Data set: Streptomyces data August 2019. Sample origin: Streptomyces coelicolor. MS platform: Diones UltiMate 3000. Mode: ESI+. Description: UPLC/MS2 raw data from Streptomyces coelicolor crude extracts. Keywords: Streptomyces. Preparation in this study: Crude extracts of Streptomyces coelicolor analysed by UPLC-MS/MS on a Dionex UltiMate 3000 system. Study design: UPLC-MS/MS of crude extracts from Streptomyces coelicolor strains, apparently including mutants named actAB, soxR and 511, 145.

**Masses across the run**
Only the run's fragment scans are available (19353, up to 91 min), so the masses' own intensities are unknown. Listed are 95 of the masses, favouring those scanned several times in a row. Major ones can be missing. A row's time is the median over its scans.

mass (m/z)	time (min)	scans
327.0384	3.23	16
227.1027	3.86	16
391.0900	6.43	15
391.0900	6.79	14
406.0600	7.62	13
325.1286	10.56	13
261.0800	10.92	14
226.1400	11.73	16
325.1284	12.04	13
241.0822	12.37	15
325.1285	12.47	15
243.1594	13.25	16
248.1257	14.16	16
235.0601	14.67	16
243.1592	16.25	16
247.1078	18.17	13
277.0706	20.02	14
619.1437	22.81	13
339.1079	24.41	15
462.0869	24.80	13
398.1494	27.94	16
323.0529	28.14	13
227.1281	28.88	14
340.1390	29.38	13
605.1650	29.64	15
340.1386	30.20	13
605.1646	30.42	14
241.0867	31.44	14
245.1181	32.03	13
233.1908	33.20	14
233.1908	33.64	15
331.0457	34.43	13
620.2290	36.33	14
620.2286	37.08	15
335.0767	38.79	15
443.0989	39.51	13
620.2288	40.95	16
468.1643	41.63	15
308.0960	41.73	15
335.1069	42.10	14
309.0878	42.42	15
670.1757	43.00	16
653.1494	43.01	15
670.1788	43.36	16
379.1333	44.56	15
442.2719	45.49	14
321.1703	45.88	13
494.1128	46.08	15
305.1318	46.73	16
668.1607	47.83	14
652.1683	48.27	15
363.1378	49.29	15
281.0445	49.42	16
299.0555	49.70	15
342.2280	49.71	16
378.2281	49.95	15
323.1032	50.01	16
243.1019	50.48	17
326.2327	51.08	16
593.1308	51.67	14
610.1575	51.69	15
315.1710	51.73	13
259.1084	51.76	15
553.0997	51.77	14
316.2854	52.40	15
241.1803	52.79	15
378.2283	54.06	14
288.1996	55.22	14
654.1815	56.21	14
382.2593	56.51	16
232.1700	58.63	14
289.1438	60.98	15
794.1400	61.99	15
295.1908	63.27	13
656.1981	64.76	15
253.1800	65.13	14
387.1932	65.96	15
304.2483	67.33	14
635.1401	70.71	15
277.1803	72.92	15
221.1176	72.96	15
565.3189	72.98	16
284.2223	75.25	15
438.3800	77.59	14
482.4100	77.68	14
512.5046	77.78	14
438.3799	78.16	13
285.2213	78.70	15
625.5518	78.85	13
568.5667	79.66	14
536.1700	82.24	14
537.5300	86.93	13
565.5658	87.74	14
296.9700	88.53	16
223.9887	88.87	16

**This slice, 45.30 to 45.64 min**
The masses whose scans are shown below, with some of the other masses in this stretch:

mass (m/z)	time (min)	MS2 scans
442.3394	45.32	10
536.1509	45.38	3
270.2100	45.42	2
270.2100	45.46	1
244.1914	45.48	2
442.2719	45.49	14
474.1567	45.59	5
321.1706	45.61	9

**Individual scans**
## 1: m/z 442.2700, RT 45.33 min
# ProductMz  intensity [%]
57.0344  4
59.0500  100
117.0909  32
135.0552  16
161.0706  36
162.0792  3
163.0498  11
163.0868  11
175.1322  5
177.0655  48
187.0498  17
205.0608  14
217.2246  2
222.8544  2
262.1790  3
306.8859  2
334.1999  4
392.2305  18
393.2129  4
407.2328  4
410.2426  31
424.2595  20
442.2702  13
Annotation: Best ion formula, uncertain: C25H36N3O4+. This spectrum alone may not be enough to confirm it. Estimated probability 0.59.
Peaks:
m/z 442.2702 C25H36N3O4+ precursor
m/z 424.2595 C25H34N3O3+ (H2O lost)
m/z 410.2426 C24H32N3O3+ (CH4O lost)
m/z 392.2305 C24H30N3O2+
m/z 205.0608 C10H9N2O3+
m/z 187.0498 C10H7N2O2+
m/z 177.0655 C9H9N2O2+
m/z 175.1322 C9H19O3+
m/z 163.0868 C9H11N2O+
m/z 163.0498 C8H7N2O2+
m/z 161.0706 C9H9N2O+
m/z 135.0552 C7H7N2O+
m/z 117.0909 C6H13O2+
m/z 59.0500 C3H7O+

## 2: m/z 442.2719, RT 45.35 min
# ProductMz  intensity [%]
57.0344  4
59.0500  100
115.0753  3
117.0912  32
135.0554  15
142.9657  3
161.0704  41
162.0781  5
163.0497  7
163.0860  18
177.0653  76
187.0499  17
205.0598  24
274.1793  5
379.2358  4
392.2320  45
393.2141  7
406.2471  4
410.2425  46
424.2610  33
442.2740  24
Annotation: Precursor loses H2O to 424.2610. By mass alone: 117.0912 C6H13O2+.

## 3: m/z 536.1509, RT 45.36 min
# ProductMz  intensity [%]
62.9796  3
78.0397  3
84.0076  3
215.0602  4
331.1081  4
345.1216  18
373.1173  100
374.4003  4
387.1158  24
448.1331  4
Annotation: Best ion formula, uncertain: C27H26N3O7S+. Estimated probability 0.68.
Peaks:
m/z 373.1173 C22H17N2O4+ (C5H9NO3S lost)
m/z 345.1216 C21H17N2O3+ (C6H9NO4S lost)

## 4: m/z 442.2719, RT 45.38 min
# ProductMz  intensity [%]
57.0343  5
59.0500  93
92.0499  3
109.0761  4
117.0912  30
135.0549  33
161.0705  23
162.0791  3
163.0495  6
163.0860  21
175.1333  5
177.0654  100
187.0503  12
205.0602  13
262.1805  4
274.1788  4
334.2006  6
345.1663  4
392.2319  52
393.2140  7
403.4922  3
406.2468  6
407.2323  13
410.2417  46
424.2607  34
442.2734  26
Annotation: Best ion formula, uncertain: C25H36N3O4+. Estimated probability 0.59.
Peaks:
m/z 442.2734 C25H36N3O4+ precursor
m/z 424.2607 C25H34N3O3+ (H2O lost)
m/z 410.2417 C24H32N3O3+ (CH4O lost)
m/z 407.2323 C25H31N2O3+ (H2O + NH3 lost)
m/z 406.2468 C25H32N3O2+ (2 H2O lost)
m/z 392.2319 C24H30N3O2+
m/z 334.2006 C19H28NO4+ (C6H8N2 lost)
m/z 274.1788 C17H24NO2+ (C8H12N2O2 lost)
m/z 205.0602 C10H9N2O3+
m/z 187.0503 C10H7N2O2+
m/z 177.0654 C9H9N2O2+
m/z 175.1333 C9H19O3+
m/z 163.0860 C9H11N2O+
m/z 163.0495 C8H7N2O2+
m/z 161.0705 C9H9N2O+
m/z 135.0549 C7H7N2O+
m/z 117.0912 C6H13O2+
m/z 109.0761 C6H9N2+
m/z 59.0500 C3H7O+
m/z 57.0343 C3H5O+

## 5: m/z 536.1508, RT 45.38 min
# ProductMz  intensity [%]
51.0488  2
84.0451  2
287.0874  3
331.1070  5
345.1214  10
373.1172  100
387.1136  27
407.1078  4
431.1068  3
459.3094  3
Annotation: Best ion formula, uncertain: C27H26N3O7S+. Estimated probability 0.68.
Peaks:
m/z 373.1172 C22H17N2O4+ (C5H9NO3S lost)
m/z 345.1214 C21H17N2O3+ (C6H9NO4S lost)
m/z 331.1070 C20H15N2O3+

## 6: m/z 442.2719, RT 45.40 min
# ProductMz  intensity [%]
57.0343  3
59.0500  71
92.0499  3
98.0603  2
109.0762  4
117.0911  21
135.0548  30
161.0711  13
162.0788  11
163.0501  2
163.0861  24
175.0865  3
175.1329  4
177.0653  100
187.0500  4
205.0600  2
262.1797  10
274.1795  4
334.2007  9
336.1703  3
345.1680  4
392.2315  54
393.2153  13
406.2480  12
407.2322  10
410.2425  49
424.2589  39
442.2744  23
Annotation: Best ion formula, uncertain: C25H36N3O4+. Estimated probability 0.59.
Peaks:
m/z 442.2744 C25H36N3O4+ precursor
m/z 424.2589 C25H34N3O3+ (H2O lost)
m/z 410.2425 C24H32N3O3+ (CH4O lost)
m/z 407.2322 C25H31N2O3+ (H2O + NH3 lost)
m/z 406.2480 C25H32N3O2+ (2 H2O lost)
m/z 393.2153 C24H29N2O3+
m/z 392.2315 C24H30N3O2+
m/z 334.2007 C19H28NO4+ (C6H8N2 lost)
m/z 274.1795 C17H24NO2+ (C8H12N2O2 lost)
m/z 262.1797 C16H24NO2+ (C9H12N2O2 lost)
m/z 177.0653 C9H9N2O2+
m/z 163.0861 C9H11N2O+
m/z 162.0788 C9H10N2O+•
m/z 161.0711 C9H9N2O+
m/z 135.0548 C7H7N2O+
m/z 117.0911 C6H13O2+
m/z 59.0500 C3H7O+

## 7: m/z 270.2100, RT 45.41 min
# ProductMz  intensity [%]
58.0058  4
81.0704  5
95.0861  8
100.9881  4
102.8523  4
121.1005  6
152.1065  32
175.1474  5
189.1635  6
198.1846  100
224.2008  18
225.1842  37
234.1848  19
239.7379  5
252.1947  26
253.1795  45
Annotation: No annotation.

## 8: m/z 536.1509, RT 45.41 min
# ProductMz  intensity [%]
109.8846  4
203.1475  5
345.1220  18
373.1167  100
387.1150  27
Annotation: Best ion formula, uncertain: C27H26N3O7S+. Estimated probability 0.68.
Peaks:
m/z 387.1150 C23H19N2O2S+ (C4H7NO5 lost)
m/z 373.1167 C22H17N2O4+ (C5H9NO3S lost)
m/z 345.1220 C21H17N2O3+ (C6H9NO4S lost)

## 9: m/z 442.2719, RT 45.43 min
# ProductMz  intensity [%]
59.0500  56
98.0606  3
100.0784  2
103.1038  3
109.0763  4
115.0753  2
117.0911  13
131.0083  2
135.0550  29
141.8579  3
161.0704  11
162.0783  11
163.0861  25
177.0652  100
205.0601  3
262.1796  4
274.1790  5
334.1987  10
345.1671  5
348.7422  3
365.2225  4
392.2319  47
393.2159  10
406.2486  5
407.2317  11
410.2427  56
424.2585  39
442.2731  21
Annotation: Best ion formula, uncertain: C25H36N3O4+. Estimated probability 0.59.
Peaks:
m/z 442.2731 C25H36N3O4+ precursor
m/z 424.2585 C25H34N3O3+ (H2O lost)
m/z 410.2427 C24H32N3O3+ (CH4O lost)
m/z 407.2317 C25H31N2O3+ (H2O + NH3 lost)
m/z 406.2486 C25H32N3O2+ (2 H2O lost)
m/z 393.2159 C24H29N2O3+
m/z 392.2319 C24H30N3O2+
m/z 274.1790 C17H24NO2+ (C8H12N2O2 lost)
m/z 177.0652 C9H9N2O2+
m/z 163.0861 C9H11N2O+
m/z 162.0783 C9H10N2O+•
m/z 161.0704 C9H9N2O+
m/z 135.0550 C7H7N2O+
m/z 117.0911 C6H13O2+
m/z 59.0500 C3H7O+

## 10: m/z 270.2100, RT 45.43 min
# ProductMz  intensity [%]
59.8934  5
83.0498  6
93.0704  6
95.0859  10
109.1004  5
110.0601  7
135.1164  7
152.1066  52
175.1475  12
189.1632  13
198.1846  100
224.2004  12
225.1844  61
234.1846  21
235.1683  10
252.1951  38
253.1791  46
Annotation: No confident match or formula.

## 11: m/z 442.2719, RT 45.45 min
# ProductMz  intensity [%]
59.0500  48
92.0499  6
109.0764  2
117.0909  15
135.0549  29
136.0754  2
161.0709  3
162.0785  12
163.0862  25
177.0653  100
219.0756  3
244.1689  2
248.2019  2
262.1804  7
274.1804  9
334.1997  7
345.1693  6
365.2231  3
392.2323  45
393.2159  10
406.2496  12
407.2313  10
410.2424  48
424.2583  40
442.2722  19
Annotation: Best ion formula, uncertain: C25H36N3O4+. Estimated probability 0.59.
Peaks:
m/z 442.2722 C25H36N3O4+ precursor
m/z 424.2583 C25H34N3O3+ (H2O lost)
m/z 410.2424 C24H32N3O3+ (CH4O lost)
m/z 407.2313 C25H31N2O3+ (H2O + NH3 lost)
m/z 406.2496 C25H32N3O2+ (2 H2O lost)
m/z 393.2159 C24H29N2O3+
m/z 392.2323 C24H30N3O2+
m/z 334.1997 C19H28NO4+ (C6H8N2 lost)
m/z 274.1804 C17H24NO2+ (C8H12N2O2 lost)
m/z 262.1804 C16H24NO2+ (C9H12N2O2 lost)
m/z 177.0653 C9H9N2O2+
m/z 163.0862 C9H11N2O+
m/z 162.0785 C9H10N2O+•
m/z 135.0549 C7H7N2O+
m/z 117.0909 C6H13O2+
m/z 92.0499 C6H6N+
m/z 59.0500 C3H7O+

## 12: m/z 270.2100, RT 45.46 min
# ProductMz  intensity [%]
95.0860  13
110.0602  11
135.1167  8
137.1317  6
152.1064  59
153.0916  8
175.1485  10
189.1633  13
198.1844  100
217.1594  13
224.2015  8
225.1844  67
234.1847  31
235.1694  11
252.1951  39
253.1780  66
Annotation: Unknown.

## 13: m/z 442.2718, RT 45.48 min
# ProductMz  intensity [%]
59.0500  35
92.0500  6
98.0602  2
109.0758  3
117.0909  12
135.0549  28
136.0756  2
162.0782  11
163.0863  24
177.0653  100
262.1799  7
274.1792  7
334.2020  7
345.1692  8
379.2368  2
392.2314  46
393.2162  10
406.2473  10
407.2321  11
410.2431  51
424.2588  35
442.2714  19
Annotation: Best ion formula, uncertain: C25H36N3O4+. Estimated probability 0.59.
Peaks:
m/z 442.2714 C25H36N3O4+ precursor
m/z 424.2588 C25H34N3O3+ (H2O lost)
m/z 410.2431 C24H32N3O3+ (CH4O lost)
m/z 407.2321 C25H31N2O3+ (H2O + NH3 lost)
m/z 406.2473 C25H32N3O2+ (2 H2O lost)
m/z 393.2162 C24H29N2O3+
m/z 392.2314 C24H30N3O2+
m/z 334.2020 C19H28NO4+ (C6H8N2 lost)
m/z 274.1792 C17H24NO2+ (C8H12N2O2 lost)
m/z 262.1799 C16H24NO2+ (C9H12N2O2 lost)
m/z 177.0653 C9H9N2O2+
m/z 163.0863 C9H11N2O+
m/z 162.0782 C9H10N2O+•
m/z 135.0549 C7H7N2O+
m/z 117.0909 C6H13O2+
m/z 92.0500 C6H6N+
m/z 59.0500 C3H7O+

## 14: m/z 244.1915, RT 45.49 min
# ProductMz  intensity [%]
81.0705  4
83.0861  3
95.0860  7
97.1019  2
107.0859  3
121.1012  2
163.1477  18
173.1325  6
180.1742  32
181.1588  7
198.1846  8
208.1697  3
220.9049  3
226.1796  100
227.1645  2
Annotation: Ion C13H26NO3+, likely [M+H]+ of C13H25NO3; structure open. Estimated probability 0.97. Class: Fatty Acyls.
Ranked candidates for C13H25NO3 [M+H]+:
13-amino-13-oxotridecanoic acid, NC(=O)CCCCCCCCCCCC(=O)O (in silico): 21%
something else: 79%
Peaks:
m/z 226.1796 C13H24NO2+ (H2O lost)
m/z 198.1846 C12H24NO+ (CH2O2 lost)
m/z 181.1588 C12H21O+ (CH5NO2 lost)
m/z 180.1742 C12H22N+ (CH2O2 + H2O lost)
m/z 173.1325 C13H17+
m/z 163.1477 C12H19+
m/z 95.0860 C7H11+ (C6H15NO3 lost)

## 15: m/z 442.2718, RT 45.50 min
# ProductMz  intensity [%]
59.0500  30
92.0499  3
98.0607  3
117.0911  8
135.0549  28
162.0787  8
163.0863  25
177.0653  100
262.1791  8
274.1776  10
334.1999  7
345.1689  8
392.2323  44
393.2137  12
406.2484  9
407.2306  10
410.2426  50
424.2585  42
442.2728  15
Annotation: Best ion formula, uncertain: C25H36N3O4+. Estimated probability 0.59.
Peaks:
m/z 442.2728 C25H36N3O4+ precursor
m/z 424.2585 C25H34N3O3+ (H2O lost)
m/z 410.2426 C24H32N3O3+ (CH4O lost)
m/z 407.2306 C25H31N2O3+ (H2O + NH3 lost)
m/z 406.2484 C25H32N3O2+ (2 H2O lost)
m/z 392.2323 C24H30N3O2+
m/z 334.1999 C19H28NO4+ (C6H8N2 lost)
m/z 262.1791 C16H24NO2+ (C9H12N2O2 lost)
m/z 177.0653 C9H9N2O2+
m/z 163.0863 C9H11N2O+
m/z 135.0549 C7H7N2O+
m/z 117.0911 C6H13O2+
m/z 59.0500 C3H7O+

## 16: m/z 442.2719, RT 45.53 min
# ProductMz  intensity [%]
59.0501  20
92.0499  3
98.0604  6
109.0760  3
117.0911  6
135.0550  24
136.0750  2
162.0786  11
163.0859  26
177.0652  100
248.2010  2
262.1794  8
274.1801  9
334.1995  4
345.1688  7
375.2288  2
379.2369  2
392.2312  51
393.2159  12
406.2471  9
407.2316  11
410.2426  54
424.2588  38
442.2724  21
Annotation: Best ion formula, uncertain: C25H36N3O4+. Estimated probability 0.59.
Peaks:
m/z 442.2724 C25H36N3O4+ precursor
m/z 424.2588 C25H34N3O3+ (H2O lost)
m/z 410.2426 C24H32N3O3+ (CH4O lost)
m/z 407.2316 C25H31N2O3+ (H2O + NH3 lost)
m/z 406.2471 C25H32N3O2+ (2 H2O lost)
m/z 393.2159 C24H29N2O3+
m/z 392.2312 C24H30N3O2+
m/z 274.1801 C17H24NO2+ (C8H12N2O2 lost)
m/z 262.1794 C16H24NO2+ (C9H12N2O2 lost)
m/z 177.0652 C9H9N2O2+
m/z 163.0859 C9H11N2O+
m/z 162.0786 C9H10N2O+•
m/z 135.0550 C7H7N2O+
m/z 117.0911 C6H13O2+
m/z 98.0604 C5H8NO+

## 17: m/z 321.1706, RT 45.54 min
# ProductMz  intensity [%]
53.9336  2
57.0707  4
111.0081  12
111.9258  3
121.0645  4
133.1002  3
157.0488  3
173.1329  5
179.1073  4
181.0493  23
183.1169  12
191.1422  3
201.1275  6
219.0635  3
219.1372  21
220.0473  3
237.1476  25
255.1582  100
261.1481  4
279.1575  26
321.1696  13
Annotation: Ion C18H25O5+, likely [M+H]+ of C18H24O5; structure open. Estimated probability 0.75.
Ranked candidates for C18H24O5 [M+H]+:
CCCCCCCC1=C(c2cc(O)cc(=O)o2)C(=O)CC(O)C1 (in silico): 15%
something else: 85%
Peaks:
m/z 321.1696 C18H25O5+ precursor
m/z 279.1575 C16H23O4+ (C2H2O lost)
m/z 261.1481 C16H21O3+ (C2H4O2 lost)
m/z 255.1582 C14H23O4+ (C4H2O lost)
m/z 237.1476 C14H21O3+ (C4H4O2 lost)
m/z 219.1372 C14H19O2+ (C4H6O3 lost)
m/z 201.1275 C14H17O+ (C4H8O4 lost)
m/z 183.1169 C14H15+ (C4H10O5 lost)
m/z 181.0493 C9H9O4+ (C9H16O lost)
m/z 179.1073 C11H15O2+ (C7H10O3 lost)
m/z 173.1329 C13H17+ (C5H8O5 lost)
m/z 111.0081 C5H3O3+

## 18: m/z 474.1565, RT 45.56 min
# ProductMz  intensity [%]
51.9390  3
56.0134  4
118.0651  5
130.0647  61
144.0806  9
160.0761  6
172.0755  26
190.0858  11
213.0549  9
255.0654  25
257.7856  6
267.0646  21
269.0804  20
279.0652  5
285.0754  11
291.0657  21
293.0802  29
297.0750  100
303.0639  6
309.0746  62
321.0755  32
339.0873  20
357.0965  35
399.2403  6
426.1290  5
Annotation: By mass alone: 144.0806 C10H10N+, 130.0647 C9H8N+, 118.0651 C8H8N+. Often a marker: 130.0647 (indole methylene); isomers are possible. Formula candidates: C27H24NO7+ 0.15.

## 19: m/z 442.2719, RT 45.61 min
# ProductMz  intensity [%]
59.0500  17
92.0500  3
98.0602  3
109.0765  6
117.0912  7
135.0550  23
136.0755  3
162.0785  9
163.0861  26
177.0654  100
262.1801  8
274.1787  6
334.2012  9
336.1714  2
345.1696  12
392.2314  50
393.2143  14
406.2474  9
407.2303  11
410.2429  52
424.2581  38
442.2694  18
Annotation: Best ion formula, uncertain: C25H36N3O4+. Estimated probability 0.59.
Peaks:
m/z 442.2694 C25H36N3O4+ precursor
m/z 424.2581 C25H34N3O3+ (H2O lost)
m/z 410.2429 C24H32N3O3+ (CH4O lost)
m/z 407.2303 C25H31N2O3+ (H2O + NH3 lost)
m/z 406.2474 C25H32N3O2+ (2 H2O lost)
m/z 392.2314 C24H30N3O2+
m/z 345.1696 C18H23N3O4+•
m/z 334.2012 C19H28NO4+ (C6H8N2 lost)
m/z 274.1787 C17H24NO2+ (C8H12N2O2 lost)
m/z 262.1801 C16H24NO2+ (C9H12N2O2 lost)
m/z 177.0654 C9H9N2O2+
m/z 163.0861 C9H11N2O+
m/z 135.0550 C7H7N2O+
m/z 117.0912 C6H13O2+
m/z 109.0765 C6H9N2+
m/z 59.0500 C3H7O+

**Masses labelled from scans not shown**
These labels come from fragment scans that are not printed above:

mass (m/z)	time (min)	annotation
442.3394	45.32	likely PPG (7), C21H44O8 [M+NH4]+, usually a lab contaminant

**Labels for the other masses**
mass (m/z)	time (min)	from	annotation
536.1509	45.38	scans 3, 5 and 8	tentatively C27H26N3O7S+
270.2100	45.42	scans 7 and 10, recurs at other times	unknown (perhaps background, or a peak's tail)
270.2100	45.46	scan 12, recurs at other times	unknown (perhaps background, or a peak's tail)
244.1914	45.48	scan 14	probably C13H25NO3 [M+H]+
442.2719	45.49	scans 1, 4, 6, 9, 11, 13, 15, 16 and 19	tentatively C25H36N3O4+
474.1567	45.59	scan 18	unknown
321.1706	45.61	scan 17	probably C18H24O5 [M+H]+